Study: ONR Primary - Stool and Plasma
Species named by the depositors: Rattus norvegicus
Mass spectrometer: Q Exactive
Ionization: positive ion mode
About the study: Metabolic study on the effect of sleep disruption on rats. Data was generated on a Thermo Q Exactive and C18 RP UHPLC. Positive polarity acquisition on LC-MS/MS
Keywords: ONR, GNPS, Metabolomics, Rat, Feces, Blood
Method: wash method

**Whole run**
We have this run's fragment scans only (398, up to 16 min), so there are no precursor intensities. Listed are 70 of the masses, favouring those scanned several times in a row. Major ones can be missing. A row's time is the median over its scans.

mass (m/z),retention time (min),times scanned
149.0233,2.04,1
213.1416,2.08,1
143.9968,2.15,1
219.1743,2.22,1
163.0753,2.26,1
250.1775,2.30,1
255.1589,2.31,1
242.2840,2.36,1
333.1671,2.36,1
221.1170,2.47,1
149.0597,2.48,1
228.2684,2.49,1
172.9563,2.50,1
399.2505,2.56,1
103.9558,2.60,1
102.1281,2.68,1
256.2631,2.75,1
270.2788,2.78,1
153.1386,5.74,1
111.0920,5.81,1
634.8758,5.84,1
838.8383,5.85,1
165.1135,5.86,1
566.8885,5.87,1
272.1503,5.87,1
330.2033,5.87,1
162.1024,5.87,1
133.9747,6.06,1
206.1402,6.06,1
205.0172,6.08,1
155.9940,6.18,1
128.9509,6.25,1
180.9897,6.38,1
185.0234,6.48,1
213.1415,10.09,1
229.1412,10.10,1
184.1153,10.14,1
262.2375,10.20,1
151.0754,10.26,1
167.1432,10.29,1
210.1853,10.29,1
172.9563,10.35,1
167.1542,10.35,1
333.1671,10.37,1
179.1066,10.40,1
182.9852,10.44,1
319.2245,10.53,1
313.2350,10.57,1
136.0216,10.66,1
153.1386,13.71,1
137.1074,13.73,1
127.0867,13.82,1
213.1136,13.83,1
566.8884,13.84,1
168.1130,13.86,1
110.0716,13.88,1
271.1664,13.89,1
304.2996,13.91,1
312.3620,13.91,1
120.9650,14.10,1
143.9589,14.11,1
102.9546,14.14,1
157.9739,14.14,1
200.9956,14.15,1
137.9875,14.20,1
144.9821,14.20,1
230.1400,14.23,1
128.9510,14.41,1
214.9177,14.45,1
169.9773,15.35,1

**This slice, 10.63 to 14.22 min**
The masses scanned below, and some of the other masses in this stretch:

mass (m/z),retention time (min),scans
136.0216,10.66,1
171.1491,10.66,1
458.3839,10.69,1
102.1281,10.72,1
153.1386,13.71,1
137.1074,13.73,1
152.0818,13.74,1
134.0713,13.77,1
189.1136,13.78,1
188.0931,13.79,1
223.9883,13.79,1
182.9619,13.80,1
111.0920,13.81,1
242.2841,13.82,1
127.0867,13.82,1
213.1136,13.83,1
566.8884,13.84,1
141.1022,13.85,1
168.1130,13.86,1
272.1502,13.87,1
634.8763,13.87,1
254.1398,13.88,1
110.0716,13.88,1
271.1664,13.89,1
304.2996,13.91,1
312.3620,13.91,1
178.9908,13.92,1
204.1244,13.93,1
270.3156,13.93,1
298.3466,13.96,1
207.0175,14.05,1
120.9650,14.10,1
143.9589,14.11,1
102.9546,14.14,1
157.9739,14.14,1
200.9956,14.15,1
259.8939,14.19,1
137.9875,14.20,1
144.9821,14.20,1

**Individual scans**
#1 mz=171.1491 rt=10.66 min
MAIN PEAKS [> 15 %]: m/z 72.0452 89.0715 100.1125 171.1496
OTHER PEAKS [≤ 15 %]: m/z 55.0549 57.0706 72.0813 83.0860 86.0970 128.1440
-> C9H19N2O+; most likely C9H18N2O as [M+H]+. No structure assigned.
Fragment ions:
55.0549 C4H7+
57.0706 C4H9+
72.0452 C3H6NO+ (loss of C6H13N)
72.0813 C4H10N+ (loss of C5H9NO)
83.0860 C6H11+ (loss of C3H8N2O)
86.0970 C5H12N+ (loss of C4H7NO)
89.0715 C3H9N2O+ (loss of C6H10)
100.1125 C6H14N+ (loss of C3H5NO)
128.1440 C8H18N+ (loss of HNCO)
171.1496 precursor

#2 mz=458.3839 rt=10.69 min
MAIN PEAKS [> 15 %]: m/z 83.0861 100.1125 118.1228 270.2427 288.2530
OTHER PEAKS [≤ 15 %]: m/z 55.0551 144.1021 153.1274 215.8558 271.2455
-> C26H52NO5+; most likely C26H51NO5 as [M+H]+. No structure assigned. Likely class: Fatty Acyls.
Fragment ions:
55.0551 C4H7+
83.0861 C6H11+
100.1125 C6H14N+
118.1228 C6H16NO+
144.1021 C7H14NO2+
153.1274 C10H17O+
270.2427 C16H32NO2+
288.2530 C16H34NO3+

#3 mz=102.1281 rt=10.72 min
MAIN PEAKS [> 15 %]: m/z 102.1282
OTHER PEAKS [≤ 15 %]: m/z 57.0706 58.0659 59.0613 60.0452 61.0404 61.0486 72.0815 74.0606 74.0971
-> C6H16N+; most likely C6H15N as [M+H]+. No structure assigned. Likely class: Organonitrogen compounds.
Ranked candidates for C6H15N [M+H]+:
Triethylamine, CCN(CC)CC (51%)
not listed (49%)
Fragment ions:
57.0706 C4H9+ (loss of C2H7N)
58.0659 C3H8N+ (loss of C3H8)
72.0815 C4H10N+ (loss of C2H6)
74.0971 C4H12N+ (loss of C2H4)
102.1282 precursor

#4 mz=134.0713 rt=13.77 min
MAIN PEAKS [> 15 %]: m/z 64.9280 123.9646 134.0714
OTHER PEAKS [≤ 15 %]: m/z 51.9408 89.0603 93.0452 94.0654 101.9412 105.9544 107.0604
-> Ion formula C7H8N3+; adduct and structure open. Some main peaks are unassigned, so the spectrum may be mixed.

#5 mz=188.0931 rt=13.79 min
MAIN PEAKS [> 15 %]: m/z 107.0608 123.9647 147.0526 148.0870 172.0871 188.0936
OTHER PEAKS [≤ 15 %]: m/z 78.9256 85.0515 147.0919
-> Formula: undetermined. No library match.

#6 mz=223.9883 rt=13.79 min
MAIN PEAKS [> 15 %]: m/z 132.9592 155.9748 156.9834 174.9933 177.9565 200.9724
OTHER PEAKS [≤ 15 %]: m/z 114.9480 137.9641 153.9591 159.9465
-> Likely inorganic or metal-containing ion.

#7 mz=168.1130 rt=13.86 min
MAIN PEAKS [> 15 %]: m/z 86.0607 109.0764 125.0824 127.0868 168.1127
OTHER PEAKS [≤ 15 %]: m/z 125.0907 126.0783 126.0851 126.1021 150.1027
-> C8H14N3O+; most likely C8H13N3O as [M+H]+. No structure assigned.
Fragment ions:
86.0607 C4H8NO+ (loss of C4H6N2)
109.0764 C6H9N2+ (loss of C2H5NO)
126.1021 C6H12N3+ (loss of C2H2O)
127.0868 C6H11N2O+ (loss of C2H3N)
150.1027 C8H12N3+ (loss of H2O)
168.1127 precursor

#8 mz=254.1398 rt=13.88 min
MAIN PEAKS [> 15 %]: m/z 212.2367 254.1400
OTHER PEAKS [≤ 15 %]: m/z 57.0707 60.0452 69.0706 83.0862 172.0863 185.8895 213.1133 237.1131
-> Losses from the precursor: NH3 to 237.1131. Formula: undetermined. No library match.

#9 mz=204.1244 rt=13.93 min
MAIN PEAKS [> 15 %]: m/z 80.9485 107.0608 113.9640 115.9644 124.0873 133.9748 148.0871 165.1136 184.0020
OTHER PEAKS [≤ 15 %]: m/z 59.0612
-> Formula: undetermined. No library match.

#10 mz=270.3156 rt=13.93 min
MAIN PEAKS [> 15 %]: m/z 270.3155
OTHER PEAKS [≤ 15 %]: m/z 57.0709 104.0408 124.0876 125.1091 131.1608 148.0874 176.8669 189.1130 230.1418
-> Best ion formula, uncertain: C18H40N+.

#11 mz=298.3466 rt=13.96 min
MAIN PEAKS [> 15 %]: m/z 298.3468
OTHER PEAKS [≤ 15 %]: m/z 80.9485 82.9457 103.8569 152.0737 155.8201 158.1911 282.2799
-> Ion formula C20H44N+; adduct and structure open.

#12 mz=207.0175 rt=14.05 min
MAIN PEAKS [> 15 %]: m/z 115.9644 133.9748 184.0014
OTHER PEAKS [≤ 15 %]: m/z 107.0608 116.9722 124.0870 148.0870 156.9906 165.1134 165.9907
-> Formula: undetermined. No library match.

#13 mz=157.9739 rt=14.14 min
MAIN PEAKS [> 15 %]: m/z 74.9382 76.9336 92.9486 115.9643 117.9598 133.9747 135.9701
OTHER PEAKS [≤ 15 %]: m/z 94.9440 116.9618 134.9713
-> Likely inorganic or metal-containing ion.

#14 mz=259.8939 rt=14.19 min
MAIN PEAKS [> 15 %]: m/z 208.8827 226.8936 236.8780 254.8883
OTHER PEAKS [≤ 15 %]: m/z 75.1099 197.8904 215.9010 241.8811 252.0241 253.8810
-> Likely inorganic or metal-containing ion.

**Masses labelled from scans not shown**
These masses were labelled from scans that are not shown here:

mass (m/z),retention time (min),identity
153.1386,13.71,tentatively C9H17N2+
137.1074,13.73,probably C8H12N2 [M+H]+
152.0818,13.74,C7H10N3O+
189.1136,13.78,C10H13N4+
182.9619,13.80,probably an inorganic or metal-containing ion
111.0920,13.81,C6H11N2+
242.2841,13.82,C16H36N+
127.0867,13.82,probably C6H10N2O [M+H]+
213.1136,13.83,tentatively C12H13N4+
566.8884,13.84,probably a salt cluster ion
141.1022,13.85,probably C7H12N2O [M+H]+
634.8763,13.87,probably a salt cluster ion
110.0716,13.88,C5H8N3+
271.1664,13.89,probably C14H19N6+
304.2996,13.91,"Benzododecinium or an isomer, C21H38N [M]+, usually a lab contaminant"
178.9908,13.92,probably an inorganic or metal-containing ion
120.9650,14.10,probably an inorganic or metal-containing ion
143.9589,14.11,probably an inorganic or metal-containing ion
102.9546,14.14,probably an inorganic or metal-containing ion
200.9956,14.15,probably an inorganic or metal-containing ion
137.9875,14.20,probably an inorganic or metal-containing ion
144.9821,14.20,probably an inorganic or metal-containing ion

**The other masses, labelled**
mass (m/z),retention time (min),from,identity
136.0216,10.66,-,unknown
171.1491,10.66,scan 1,probably C9H18N2O [M+H]+
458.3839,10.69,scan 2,probably C26H51NO5 [M+H]+
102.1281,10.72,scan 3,probably C6H15N [M+H]+
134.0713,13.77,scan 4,probably C7H8N3+ (the spectrum may be mixed)
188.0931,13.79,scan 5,unknown
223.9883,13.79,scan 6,probably an inorganic or metal-containing ion
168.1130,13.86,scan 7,probably C8H13N3O [M+H]+
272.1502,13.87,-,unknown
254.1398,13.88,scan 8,unknown
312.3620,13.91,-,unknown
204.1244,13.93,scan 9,unknown
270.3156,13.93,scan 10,tentatively C18H40N+
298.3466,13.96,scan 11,probably C20H44N+
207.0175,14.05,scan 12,unknown
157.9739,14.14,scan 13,probably an inorganic or metal-containing ion
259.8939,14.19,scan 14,probably an inorganic or metal-containing ion